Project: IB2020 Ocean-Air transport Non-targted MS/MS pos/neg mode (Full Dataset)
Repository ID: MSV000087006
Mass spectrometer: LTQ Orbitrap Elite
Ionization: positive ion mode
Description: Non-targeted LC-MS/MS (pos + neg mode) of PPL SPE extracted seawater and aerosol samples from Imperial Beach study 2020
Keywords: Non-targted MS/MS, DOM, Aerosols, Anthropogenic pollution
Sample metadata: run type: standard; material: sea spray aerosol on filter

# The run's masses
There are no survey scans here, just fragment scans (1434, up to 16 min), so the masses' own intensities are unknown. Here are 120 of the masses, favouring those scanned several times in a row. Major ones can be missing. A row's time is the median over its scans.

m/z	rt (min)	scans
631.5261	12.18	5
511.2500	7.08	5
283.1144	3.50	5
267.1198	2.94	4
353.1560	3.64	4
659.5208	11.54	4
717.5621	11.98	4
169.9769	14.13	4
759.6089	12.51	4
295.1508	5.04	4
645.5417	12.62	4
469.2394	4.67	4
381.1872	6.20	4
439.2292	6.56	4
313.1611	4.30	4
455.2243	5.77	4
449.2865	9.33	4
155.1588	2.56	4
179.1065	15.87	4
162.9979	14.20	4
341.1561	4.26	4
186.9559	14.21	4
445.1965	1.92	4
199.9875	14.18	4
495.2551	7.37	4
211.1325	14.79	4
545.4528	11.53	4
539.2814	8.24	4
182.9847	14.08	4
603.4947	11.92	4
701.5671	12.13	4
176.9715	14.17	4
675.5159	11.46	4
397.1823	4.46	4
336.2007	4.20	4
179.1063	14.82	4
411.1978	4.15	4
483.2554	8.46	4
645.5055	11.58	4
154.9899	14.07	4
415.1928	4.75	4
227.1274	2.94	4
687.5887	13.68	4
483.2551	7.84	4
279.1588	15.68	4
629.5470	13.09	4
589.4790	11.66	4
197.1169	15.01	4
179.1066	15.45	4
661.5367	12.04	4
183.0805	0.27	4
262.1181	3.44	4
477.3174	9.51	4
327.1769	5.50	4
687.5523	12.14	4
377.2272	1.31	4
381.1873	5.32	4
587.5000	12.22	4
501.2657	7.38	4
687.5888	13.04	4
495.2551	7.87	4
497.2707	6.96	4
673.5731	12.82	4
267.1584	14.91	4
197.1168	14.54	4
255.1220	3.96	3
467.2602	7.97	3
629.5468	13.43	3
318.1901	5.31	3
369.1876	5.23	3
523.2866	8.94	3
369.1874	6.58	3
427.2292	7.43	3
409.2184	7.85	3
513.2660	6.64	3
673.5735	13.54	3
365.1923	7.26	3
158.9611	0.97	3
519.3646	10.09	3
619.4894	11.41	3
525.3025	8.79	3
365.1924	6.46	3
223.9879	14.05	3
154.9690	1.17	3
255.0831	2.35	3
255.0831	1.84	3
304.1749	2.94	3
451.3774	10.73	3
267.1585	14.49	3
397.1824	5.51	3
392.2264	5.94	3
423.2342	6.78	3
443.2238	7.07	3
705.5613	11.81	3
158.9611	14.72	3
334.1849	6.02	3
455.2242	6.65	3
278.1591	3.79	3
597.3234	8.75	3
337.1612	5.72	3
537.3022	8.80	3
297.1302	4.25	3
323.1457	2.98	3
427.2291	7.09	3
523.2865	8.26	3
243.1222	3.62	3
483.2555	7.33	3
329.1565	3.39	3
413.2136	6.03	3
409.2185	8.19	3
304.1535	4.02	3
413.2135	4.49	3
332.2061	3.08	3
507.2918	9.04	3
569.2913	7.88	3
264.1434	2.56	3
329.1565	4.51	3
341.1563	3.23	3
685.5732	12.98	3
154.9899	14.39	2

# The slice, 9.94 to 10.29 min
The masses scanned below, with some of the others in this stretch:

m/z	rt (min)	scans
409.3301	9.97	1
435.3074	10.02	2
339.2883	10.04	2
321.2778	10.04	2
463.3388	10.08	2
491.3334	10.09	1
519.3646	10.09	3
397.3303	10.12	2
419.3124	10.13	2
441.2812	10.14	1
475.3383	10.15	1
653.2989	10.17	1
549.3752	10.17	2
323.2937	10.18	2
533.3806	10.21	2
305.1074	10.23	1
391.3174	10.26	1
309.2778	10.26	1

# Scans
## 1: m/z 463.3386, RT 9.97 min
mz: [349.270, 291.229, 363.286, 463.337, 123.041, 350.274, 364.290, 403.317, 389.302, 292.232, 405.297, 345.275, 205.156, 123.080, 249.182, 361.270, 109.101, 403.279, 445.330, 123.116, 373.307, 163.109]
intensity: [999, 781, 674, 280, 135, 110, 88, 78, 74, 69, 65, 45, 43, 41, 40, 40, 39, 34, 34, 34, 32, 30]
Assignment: Candidate ion formulas, none certain: C26H48NaO5+ 0.10.

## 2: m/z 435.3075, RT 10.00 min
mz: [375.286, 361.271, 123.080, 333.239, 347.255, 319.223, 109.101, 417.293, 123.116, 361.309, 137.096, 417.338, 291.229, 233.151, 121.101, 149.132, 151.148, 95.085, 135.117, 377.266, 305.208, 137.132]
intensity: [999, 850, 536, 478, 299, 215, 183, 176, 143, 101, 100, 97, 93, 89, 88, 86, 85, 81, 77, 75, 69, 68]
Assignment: Candidate ion formulas, none certain: C24H44NaO5+ 0.33; C21H43N2O7+ 0.11. Neutral losses: C2H4O2 to 375.286, C2H2O3 to 361.309. Fragments with one fitting formula: 151.148 C11H19+, 149.132 C11H17+, 137.132 C10H17+, 135.117 C10H15+, 123.116 C9H15+, 121.101 C9H13+, 109.101 C8H13+, 95.085 C7H11+.

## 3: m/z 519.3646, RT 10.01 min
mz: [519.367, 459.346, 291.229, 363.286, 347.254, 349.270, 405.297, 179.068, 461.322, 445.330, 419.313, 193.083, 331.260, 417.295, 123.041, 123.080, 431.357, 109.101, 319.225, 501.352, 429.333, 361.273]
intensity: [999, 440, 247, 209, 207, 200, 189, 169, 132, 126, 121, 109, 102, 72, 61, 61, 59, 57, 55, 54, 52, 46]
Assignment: Ion C29H52NaO6+, likely [M+Na]+ of C29H52O6; structure open. Confidence 0.72.
Annotated peaks:
m/z 109.101 C8H13+
m/z 179.068 C8H12NaO3+
m/z 193.083 C9H14NaO3+
m/z 347.254 C20H36NaO3+
m/z 349.270 C20H38NaO3+
m/z 417.295 C24H42NaO4+
m/z 501.352 C29H50NaO5+
m/z 519.367 C29H52NaO6+ precursor

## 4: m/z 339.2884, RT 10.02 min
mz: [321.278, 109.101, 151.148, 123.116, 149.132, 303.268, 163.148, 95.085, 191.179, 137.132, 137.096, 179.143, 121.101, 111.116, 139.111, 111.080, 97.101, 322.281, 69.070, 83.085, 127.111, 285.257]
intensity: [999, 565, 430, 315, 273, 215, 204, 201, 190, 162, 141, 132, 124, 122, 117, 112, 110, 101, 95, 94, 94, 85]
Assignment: Level 3: related to FA 18:2, with +C3H6O (+58.0419 Da). (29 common, 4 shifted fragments) So [M+H]+ of C21H38O3. The link is tentative.
Annotated peaks:
m/z 83.085 C6H11+
m/z 95.085 C7H11+
m/z 97.101 C7H13+
m/z 109.101 C8H13+
m/z 111.080 C7H11O+
m/z 111.116 C8H15+
m/z 121.101 C9H13+
m/z 123.116 C9H15+
m/z 137.096 C9H13O+
m/z 137.132 C10H17+
m/z 139.111 C9H15O+
m/z 149.132 C11H17+
m/z 151.148 C11H19+
m/z 163.148 C12H19+
m/z 179.143 C12H19O+
m/z 303.268 C21H35O+
m/z 321.278 C21H37O2+

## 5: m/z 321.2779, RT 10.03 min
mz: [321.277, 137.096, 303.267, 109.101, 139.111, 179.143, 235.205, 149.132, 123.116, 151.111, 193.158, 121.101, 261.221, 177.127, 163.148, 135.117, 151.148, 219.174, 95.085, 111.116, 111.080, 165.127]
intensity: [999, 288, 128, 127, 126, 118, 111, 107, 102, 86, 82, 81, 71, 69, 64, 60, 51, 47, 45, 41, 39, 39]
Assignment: Comes out with scan 4, and together they fit one molecule, C21H38O3, as [M+H]+ there and [M+H-H2O]+ here. That would make the ion C21H37O2+.
Annotated peaks:
m/z 95.085 C7H11+
m/z 109.101 C8H13+
m/z 111.080 C7H11O+
m/z 111.116 C8H15+
m/z 121.101 C9H13+
m/z 123.116 C9H15+
m/z 135.117 C10H15+
m/z 137.096 C9H13O+
m/z 139.111 C9H15O+
m/z 149.132 C11H17+
m/z 151.111 C10H15O+
m/z 151.148 C11H19+
m/z 163.148 C12H19+
m/z 165.127 C11H17O+
m/z 177.127 C12H17O+
m/z 179.143 C12H19O+
m/z 193.158 C13H21O+
m/z 219.174 C15H23O+
m/z 235.205 C16H27O+
m/z 261.221 C18H29O+
m/z 303.267 C21H35O+
m/z 321.277 C21H37O2+ precursor

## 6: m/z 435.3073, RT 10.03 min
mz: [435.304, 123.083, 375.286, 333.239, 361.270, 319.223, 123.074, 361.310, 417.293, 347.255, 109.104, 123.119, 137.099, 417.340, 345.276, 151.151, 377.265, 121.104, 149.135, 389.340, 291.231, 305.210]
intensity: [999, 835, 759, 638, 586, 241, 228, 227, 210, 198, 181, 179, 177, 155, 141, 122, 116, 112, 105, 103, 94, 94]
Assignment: Ion C24H44NaO5+, likely [M+Na]+ of C24H44O5; structure open. Confidence 0.75.
Annotated peaks:
m/z 291.231 C19H31O2+
m/z 305.210 C17H30NaO3+
m/z 319.223 C18H32NaO3+
m/z 361.310 C24H41O2+
m/z 375.286 C22H40NaO3+
m/z 377.265 C21H38NaO4+
m/z 435.304 C24H44NaO5+ precursor

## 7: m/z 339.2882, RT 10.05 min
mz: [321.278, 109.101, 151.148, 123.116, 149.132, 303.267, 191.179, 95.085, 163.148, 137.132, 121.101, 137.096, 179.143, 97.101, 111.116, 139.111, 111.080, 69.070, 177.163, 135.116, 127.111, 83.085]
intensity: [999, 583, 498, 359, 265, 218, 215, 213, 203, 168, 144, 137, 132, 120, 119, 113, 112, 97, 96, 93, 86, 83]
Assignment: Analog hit: FA 18:2 | [M+H]+ | delta +58.0419 | +C3H6O. (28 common, 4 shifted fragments) Formula C21H38O3, [M+H]+. The scaffold is a hypothesis.
Annotated peaks:
m/z 83.085 C6H11+
m/z 95.085 C7H11+
m/z 97.101 C7H13+
m/z 109.101 C8H13+
m/z 111.080 C7H11O+
m/z 111.116 C8H15+
m/z 121.101 C9H13+
m/z 123.116 C9H15+
m/z 135.116 C10H15+
m/z 137.096 C9H13O+
m/z 137.132 C10H17+
m/z 139.111 C9H15O+
m/z 149.132 C11H17+
m/z 151.148 C11H19+
m/z 163.148 C12H19+
m/z 179.143 C12H19O+
m/z 303.267 C21H35O+
m/z 321.278 C21H37O2+

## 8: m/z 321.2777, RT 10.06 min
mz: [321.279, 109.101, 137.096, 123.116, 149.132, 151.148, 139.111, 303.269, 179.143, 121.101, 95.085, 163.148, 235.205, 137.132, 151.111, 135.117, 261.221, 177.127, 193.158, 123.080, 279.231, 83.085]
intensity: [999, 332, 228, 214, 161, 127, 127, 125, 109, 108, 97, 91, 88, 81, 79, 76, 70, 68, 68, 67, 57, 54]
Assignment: Comes out with scan 4, and together they fit one molecule, C21H38O3, as [M+H]+ there and [M+H-H2O]+ here. So this ion is probably C21H37O2+.
Annotated peaks:
m/z 83.085 C6H11+
m/z 95.085 C7H11+
m/z 109.101 C8H13+
m/z 121.101 C9H13+
m/z 123.116 C9H15+
m/z 135.117 C10H15+
m/z 137.096 C9H13O+
m/z 137.132 C10H17+
m/z 139.111 C9H15O+
m/z 149.132 C11H17+
m/z 151.111 C10H15O+
m/z 151.148 C11H19+
m/z 163.148 C12H19+
m/z 177.127 C12H17O+
m/z 179.143 C12H19O+
m/z 193.158 C13H21O+
m/z 235.205 C16H27O+
m/z 261.221 C18H29O+
m/z 279.231 C18H31O2+
m/z 303.269 C21H35O+
m/z 321.279 C21H37O2+ precursor

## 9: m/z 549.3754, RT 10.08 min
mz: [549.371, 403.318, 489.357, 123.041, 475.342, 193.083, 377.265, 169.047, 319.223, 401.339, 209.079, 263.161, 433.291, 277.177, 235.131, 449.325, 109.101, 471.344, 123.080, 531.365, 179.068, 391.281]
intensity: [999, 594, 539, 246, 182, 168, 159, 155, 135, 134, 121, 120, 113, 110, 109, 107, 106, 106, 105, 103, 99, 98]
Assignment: Candidate ion formulas, none certain: C30H54NaO7+ 0.58. If right, neutral C30H54O7, [M+Na]+. Assuming C30H54NaO7+: fragments: 531.365 C30H52NaO6+, 433.291 C24H42NaO5+, 319.223 C18H32NaO3+, 277.177 C15H26NaO3+, 263.161 C14H24NaO3+, 209.079 C9H14NaO4+, 193.083 C9H14NaO3+, 179.068 C8H12NaO3+, 169.047 C6H10NaO4+, 109.101 C8H13+. Neutral losses: H2O to 531.365, C6H10O4 to 403.318.

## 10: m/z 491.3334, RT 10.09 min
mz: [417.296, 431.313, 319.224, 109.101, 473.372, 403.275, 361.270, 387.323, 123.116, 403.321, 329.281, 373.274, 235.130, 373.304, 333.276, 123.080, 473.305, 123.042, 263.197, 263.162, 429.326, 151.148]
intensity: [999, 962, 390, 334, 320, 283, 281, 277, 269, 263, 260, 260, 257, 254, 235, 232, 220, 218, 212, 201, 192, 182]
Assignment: Candidate ion formulas, none certain: C27H48NaO6+ 0.09. Neutral losses: C2H4O2 to 431.313, C6H10O5 to 329.281. Fragments with one fitting formula: 151.148 C11H19+, 123.116 C9H15+, 109.101 C8H13+.

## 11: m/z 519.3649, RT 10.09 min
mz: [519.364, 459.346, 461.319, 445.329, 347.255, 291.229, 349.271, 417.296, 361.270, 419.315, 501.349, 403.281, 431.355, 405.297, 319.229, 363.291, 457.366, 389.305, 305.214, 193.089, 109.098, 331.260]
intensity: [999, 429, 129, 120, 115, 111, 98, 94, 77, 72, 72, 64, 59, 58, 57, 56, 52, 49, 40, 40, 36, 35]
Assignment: Ion C29H52NaO6+, likely [M+Na]+ of C29H52O6; structure open. Confidence 0.71.
Annotated peaks:
m/z 389.305 C25H41O3+
m/z 403.281 C23H40NaO4+
m/z 417.296 C24H42NaO4+
m/z 457.366 C28H50NaO3+
m/z 519.364 C29H52NaO6+ precursor

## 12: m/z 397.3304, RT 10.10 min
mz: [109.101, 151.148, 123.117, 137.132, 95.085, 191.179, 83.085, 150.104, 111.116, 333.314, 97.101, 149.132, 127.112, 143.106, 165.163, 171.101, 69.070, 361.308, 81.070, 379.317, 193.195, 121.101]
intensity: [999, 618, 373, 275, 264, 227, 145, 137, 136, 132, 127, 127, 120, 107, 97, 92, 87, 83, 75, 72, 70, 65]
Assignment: Ion C24H45O4+, likely [M+H]+ of C24H44O4; structure open. Confidence 0.81.
Annotated peaks:
m/z 69.070 C5H9+
m/z 81.070 C6H9+
m/z 83.085 C6H11+
m/z 95.085 C7H11+
m/z 97.101 C7H13+
m/z 109.101 C8H13+
m/z 111.116 C8H15+
m/z 121.101 C9H13+
m/z 123.117 C9H15+
m/z 127.112 C8H15O+
m/z 137.132 C10H17+
m/z 143.106 C8H15O2+
m/z 149.132 C11H17+
m/z 150.104 C10H14O+•
m/z 151.148 C11H19+
m/z 165.163 C12H21+
m/z 171.101 C9H15O3+
m/z 191.179 C14H23+
m/z 193.195 C14H25+
m/z 333.314 C23H41O+
m/z 361.308 C24H41O2+
m/z 379.317 C24H43O3+

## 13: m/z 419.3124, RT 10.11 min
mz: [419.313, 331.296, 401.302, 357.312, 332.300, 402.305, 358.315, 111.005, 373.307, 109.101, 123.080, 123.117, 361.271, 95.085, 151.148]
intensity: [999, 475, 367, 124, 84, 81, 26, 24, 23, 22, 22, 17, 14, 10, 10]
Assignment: Elutes with scan 12, and together they fit one molecule, C24H44O4, as [M+H]+ there and [M+Na]+ here. That would make the ion C24H44NaO4+.
Annotated peaks:
m/z 109.101 C8H13+
m/z 111.005 C3H4NaO3+
m/z 357.312 C23H42NaO+
m/z 373.307 C23H42NaO2+
m/z 401.302 C24H42NaO3+
m/z 419.313 C24H44NaO4+ precursor

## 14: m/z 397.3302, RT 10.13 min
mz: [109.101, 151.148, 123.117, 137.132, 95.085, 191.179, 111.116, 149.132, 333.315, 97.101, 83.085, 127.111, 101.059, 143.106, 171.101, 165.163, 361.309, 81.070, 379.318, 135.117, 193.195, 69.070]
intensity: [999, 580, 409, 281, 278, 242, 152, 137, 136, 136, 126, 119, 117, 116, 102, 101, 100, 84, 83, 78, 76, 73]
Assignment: Ion C24H45O4+, likely [M+H]+ of C24H44O4; structure open. Confidence 0.81.
Annotated peaks:
m/z 69.070 C5H9+
m/z 81.070 C6H9+
m/z 83.085 C6H11+
m/z 95.085 C7H11+
m/z 97.101 C7H13+
m/z 101.059 C5H9O2+
m/z 109.101 C8H13+
m/z 111.116 C8H15+
m/z 123.117 C9H15+
m/z 127.111 C8H15O+
m/z 135.117 C10H15+
m/z 137.132 C10H17+
m/z 143.106 C8H15O2+
m/z 149.132 C11H17+
m/z 151.148 C11H19+
m/z 165.163 C12H21+
m/z 171.101 C9H15O3+
m/z 191.179 C14H23+
m/z 193.195 C14H25+
m/z 333.315 C23H41O+
m/z 361.309 C24H41O2+
m/z 379.318 C24H43O3+

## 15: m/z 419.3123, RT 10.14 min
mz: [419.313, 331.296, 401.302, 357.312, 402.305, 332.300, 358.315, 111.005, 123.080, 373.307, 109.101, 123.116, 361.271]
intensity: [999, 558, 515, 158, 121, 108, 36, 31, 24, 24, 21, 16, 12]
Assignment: Elutes with scan 12, and the two masses fit one molecule, C24H44O4, as [M+H]+ there and [M+Na]+ here. That would make the ion C24H44NaO4+.
Annotated peaks:
m/z 111.005 C3H4NaO3+
m/z 357.312 C23H42NaO+
m/z 373.307 C23H42NaO2+
m/z 401.302 C24H42NaO3+
m/z 419.313 C24H44NaO4+ precursor

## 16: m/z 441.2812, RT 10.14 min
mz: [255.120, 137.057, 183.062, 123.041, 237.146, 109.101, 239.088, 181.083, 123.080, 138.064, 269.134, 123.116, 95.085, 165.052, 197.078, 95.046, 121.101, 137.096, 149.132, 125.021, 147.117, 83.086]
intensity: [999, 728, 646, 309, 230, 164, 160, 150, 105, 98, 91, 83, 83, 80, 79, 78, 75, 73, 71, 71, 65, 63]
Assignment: Candidate ion formulas, none certain: C22H42NaO7+ 0.14. Fragments with one fitting formula: 149.132 C11H17+, 147.117 C11H15+, 123.116 C9H15+, 121.101 C9H13+, 109.101 C8H13+, 95.085 C7H11+, 83.086 C6H11+.

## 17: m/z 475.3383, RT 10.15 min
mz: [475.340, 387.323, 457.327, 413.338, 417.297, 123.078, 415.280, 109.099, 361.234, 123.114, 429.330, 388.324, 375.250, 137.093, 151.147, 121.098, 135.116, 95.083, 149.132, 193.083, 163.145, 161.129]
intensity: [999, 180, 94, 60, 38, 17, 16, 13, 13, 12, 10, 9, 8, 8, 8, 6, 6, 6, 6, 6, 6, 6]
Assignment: Ion C27H48NaO5+, likely [M+Na]+ of C27H48O5; structure open. Confidence 0.78.
Annotated peaks:
m/z 137.093 C7H14NaO+
m/z 151.147 C11H19+
m/z 361.234 C20H34NaO4+
m/z 375.250 C21H36NaO4+
m/z 413.338 C26H46NaO2+
m/z 415.280 C24H40NaO4+
m/z 429.330 C26H46NaO3+
m/z 457.327 C27H46NaO4+
m/z 475.340 C27H48NaO5+ precursor

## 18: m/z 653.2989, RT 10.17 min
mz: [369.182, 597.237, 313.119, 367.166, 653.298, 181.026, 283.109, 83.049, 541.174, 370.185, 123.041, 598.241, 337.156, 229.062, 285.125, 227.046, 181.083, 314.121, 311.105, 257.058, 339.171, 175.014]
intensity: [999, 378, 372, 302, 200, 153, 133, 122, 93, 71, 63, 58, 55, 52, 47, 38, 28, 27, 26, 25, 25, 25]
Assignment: Tentative composition C33H51O9P2+. Confidence 0.58.
Annotated peaks:
m/z 83.049 C5H7O+
m/z 181.026 C5H10O5P+
m/z 229.062 C10H14O4P+
m/z 369.182 C19H30O5P+
m/z 541.174 C25H35O9P2+
m/z 597.237 C29H43O9P2+
m/z 653.298 C33H51O9P2+ precursor

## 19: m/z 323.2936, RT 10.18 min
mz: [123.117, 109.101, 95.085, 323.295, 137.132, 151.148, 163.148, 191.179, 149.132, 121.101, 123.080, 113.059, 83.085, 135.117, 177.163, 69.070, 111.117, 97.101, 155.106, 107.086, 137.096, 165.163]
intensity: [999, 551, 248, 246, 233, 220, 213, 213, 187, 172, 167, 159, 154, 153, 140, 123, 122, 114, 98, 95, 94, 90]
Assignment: Tentative composition C21H39O2+. Confidence 0.79.
Annotated peaks:
m/z 69.070 C5H9+
m/z 83.085 C6H11+
m/z 95.085 C7H11+
m/z 97.101 C7H13+
m/z 107.086 C8H11+
m/z 109.101 C8H13+
m/z 111.117 C8H15+
m/z 113.059 C6H9O2+
m/z 121.101 C9H13+
m/z 123.117 C9H15+
m/z 135.117 C10H15+
m/z 137.096 C9H13O+
m/z 137.132 C10H17+
m/z 149.132 C11H17+
m/z 151.148 C11H19+
m/z 155.106 C9H15O2+
m/z 163.148 C12H19+
m/z 165.163 C12H21+
m/z 177.163 C13H21+
m/z 191.179 C14H23+
m/z 323.295 C21H39O2+ precursor

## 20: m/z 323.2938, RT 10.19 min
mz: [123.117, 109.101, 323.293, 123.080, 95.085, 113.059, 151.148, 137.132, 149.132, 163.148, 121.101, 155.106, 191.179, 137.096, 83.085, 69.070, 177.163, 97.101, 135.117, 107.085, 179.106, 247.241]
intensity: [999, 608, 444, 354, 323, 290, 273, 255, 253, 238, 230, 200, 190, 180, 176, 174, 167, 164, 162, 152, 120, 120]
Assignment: Composition C21H39O2+; not identified further. Confidence 0.99.
Annotated peaks:
m/z 69.070 C5H9+
m/z 83.085 C6H11+
m/z 95.085 C7H11+
m/z 97.101 C7H13+
m/z 107.085 C8H11+
m/z 109.101 C8H13+
m/z 113.059 C6H9O2+
m/z 121.101 C9H13+
m/z 123.117 C9H15+
m/z 135.117 C10H15+
m/z 137.096 C9H13O+
m/z 137.132 C10H17+
m/z 149.132 C11H17+
m/z 151.148 C11H19+
m/z 155.106 C9H15O2+
m/z 163.148 C12H19+
m/z 177.163 C13H21+
m/z 191.179 C14H23+
m/z 247.241 C18H31+
m/z 323.293 C21H39O2+ precursor

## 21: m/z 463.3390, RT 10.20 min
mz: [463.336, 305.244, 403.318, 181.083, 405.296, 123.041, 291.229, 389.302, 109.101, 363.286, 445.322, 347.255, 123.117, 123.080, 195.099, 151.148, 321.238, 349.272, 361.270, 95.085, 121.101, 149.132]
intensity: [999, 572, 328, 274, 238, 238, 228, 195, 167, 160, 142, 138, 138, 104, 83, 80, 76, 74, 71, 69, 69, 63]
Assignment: Candidate ion formulas, none certain: C26H48NaO5+ 0.08. Neutral losses: C2H4O2 to 403.318. Fragments with one fitting formula: 151.148 C11H19+, 149.132 C11H17+, 123.117 C9H15+, 121.101 C9H13+, 109.101 C8H13+, 95.085 C7H11+.

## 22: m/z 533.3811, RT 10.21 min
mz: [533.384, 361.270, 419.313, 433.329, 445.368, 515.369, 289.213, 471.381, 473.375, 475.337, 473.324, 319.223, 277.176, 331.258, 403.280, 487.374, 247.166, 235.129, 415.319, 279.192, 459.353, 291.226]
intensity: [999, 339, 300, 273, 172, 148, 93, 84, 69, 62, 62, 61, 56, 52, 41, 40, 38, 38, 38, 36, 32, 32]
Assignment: Ion C30H54NaO6+, likely [M+Na]+ of C30H54O6; structure open. Confidence 0.82.
Annotated peaks:
m/z 235.129 C12H20NaO3+
m/z 247.166 C14H24NaO2+
m/z 277.176 C15H26NaO3+
m/z 279.192 C15H28NaO3+
m/z 289.213 C17H30NaO2+
m/z 319.223 C18H32NaO3+
m/z 331.258 C20H36NaO2+
m/z 403.280 C23H40NaO4+
m/z 445.368 C29H49O3+
m/z 471.381 C29H52NaO3+
m/z 473.324 C27H46NaO5+
m/z 487.374 C29H52NaO4+
m/z 515.369 C30H52NaO5+
m/z 533.384 C30H54NaO6+ precursor

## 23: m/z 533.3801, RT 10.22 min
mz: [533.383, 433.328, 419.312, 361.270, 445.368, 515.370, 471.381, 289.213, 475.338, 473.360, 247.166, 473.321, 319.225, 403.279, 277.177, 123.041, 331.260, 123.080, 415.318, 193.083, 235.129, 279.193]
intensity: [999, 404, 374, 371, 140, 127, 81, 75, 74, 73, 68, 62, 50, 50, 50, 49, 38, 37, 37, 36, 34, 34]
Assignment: Ion C30H54NaO6+, likely [M+Na]+ of C30H54O6; structure open. Confidence 0.82.
Annotated peaks:
m/z 193.083 C9H14NaO3+
m/z 235.129 C12H20NaO3+
m/z 247.166 C14H24NaO2+
m/z 289.213 C17H30NaO2+
m/z 331.260 C20H36NaO2+
m/z 361.270 C21H38NaO3+
m/z 403.279 C23H40NaO4+
m/z 445.368 C29H49O3+
m/z 471.381 C29H52NaO3+
m/z 473.321 C27H46NaO5+
m/z 473.360 C28H50NaO4+
m/z 515.370 C30H52NaO5+
m/z 533.383 C30H54NaO6+ precursor

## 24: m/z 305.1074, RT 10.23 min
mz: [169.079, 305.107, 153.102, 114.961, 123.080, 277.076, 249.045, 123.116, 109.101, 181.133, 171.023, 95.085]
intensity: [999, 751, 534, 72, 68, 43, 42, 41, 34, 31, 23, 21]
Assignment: [M+H]+ of C12H21N2O3PS: diazinon, CCOP(=S)(OCC)Oc1cc(C)nc(C(C)C)n1. Confidence 0.93. Class: Carboxylic acids and derivatives.
Annotated peaks:
m/z 114.961 H4O3PS+
m/z 123.116 C9H15+
m/z 169.079 C8H13N2S+
m/z 249.045 C8H14N2O3PS+
m/z 277.076 C10H18N2O3PS+
m/z 305.107 C12H22N2O3PS+ precursor
Structure candidates for C12H21N2O3PS [M+H]+, most likely first:
diazinon, CCOP(=S)(OCC)Oc1cc(C)nc(C(C)C)n1 (0.93)
other (0.07)

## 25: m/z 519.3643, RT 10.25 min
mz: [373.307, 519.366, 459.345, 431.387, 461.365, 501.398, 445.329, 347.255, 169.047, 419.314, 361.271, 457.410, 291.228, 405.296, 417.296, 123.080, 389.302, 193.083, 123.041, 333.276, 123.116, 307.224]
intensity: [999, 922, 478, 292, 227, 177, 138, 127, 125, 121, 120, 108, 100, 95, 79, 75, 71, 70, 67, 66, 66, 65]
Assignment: Tentative composition C29H52NaO6+. Confidence 0.65.
Annotated peaks:
m/z 123.116 C9H15+
m/z 169.047 C6H10NaO4+
m/z 193.083 C9H14NaO3+
m/z 291.228 C17H32NaO2+
m/z 373.307 C23H42NaO2+
m/z 417.296 C24H42NaO4+
m/z 519.366 C29H52NaO6+ precursor

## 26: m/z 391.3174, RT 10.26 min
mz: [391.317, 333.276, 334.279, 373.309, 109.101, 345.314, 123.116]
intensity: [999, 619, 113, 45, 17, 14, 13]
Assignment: Tentative composition C23H44NaO3+. Confidence 0.64.
Annotated peaks:
m/z 373.309 C23H42NaO2+
m/z 391.317 C23H44NaO3+ precursor
Structure candidates for C23H44O3 [M+Na]+, most likely first:
CC(C)CCCC(C)CCCC(C)CCCC(C)(O)C1=COC(C)(C)O1 (0.08)
1-[(4R)-2,2-dimethyl-1,3-dioxolan-4-yl]octadec-2-en-1-ol, CCCCCCCCCCCCCCCC=CC(O)C1COC(C)(C)O1 (0.06)
other (0.86)

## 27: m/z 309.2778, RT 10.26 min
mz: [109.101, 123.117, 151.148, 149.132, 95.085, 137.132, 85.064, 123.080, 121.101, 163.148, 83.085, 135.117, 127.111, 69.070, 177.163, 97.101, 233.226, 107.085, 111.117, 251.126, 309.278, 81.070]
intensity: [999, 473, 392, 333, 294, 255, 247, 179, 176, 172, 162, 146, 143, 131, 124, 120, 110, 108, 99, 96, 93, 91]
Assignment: Ion C20H37O2+, likely [M+H]+ of C20H36O2; structure open. Confidence 0.94.
Annotated peaks:
m/z 69.070 C5H9+
m/z 81.070 C6H9+
m/z 83.085 C6H11+
m/z 85.064 C5H9O+
m/z 95.085 C7H11+
m/z 97.101 C7H13+
m/z 107.085 C8H11+
m/z 109.101 C8H13+
m/z 111.117 C8H15+
m/z 121.101 C9H13+
m/z 123.117 C9H15+
m/z 127.111 C8H15O+
m/z 135.117 C10H15+
m/z 137.132 C10H17+
m/z 149.132 C11H17+
m/z 151.148 C11H19+
m/z 163.148 C12H19+
m/z 177.163 C13H21+
m/z 233.226 C17H29+
m/z 309.278 C20H37O2+ precursor

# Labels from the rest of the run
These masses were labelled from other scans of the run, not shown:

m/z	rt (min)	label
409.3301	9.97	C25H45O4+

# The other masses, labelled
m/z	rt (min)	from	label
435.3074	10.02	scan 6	probably C24H44O5 [M+Na]+
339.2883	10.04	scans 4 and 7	probably C21H38O3 [M+H]+
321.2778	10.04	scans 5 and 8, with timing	probably [M+H-H2O]+ of the molecule that gives 339.2883 (C21H38O3)
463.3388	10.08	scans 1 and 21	unlabelled
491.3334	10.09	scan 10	unlabelled
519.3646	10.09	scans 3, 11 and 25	probably C29H52O6 [M+Na]+
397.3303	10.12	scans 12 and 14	probably C24H44O4 [M+H]+
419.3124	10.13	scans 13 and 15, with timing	probably [M+Na]+ of the molecule that gives 397.3303 (C24H44O4)
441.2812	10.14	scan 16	unlabelled
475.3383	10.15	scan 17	probably C27H48O5 [M+Na]+
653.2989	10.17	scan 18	tentatively C33H51O9P2+
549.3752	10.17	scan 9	unlabelled
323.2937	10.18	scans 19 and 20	tentatively C21H39O2+
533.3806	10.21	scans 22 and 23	probably C30H54O6 [M+Na]+
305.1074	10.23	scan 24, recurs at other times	diazinon, C12H21N2O3PS [M+H]+ (perhaps background, or a peak's tail)
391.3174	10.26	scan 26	tentatively C23H44NaO3+
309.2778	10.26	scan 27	probably C20H36O2 [M+H]+

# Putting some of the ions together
- At 10.04 min, 2 masses probably come from one molecule, C21H38O3: 339.2883 [M+H]+ and 321.2778 [M+H-H2O]+.
- At 10.12 min, 2 masses probably come from one molecule, C24H44O4: 397.3303 [M+H]+ and 419.3124 [M+Na]+.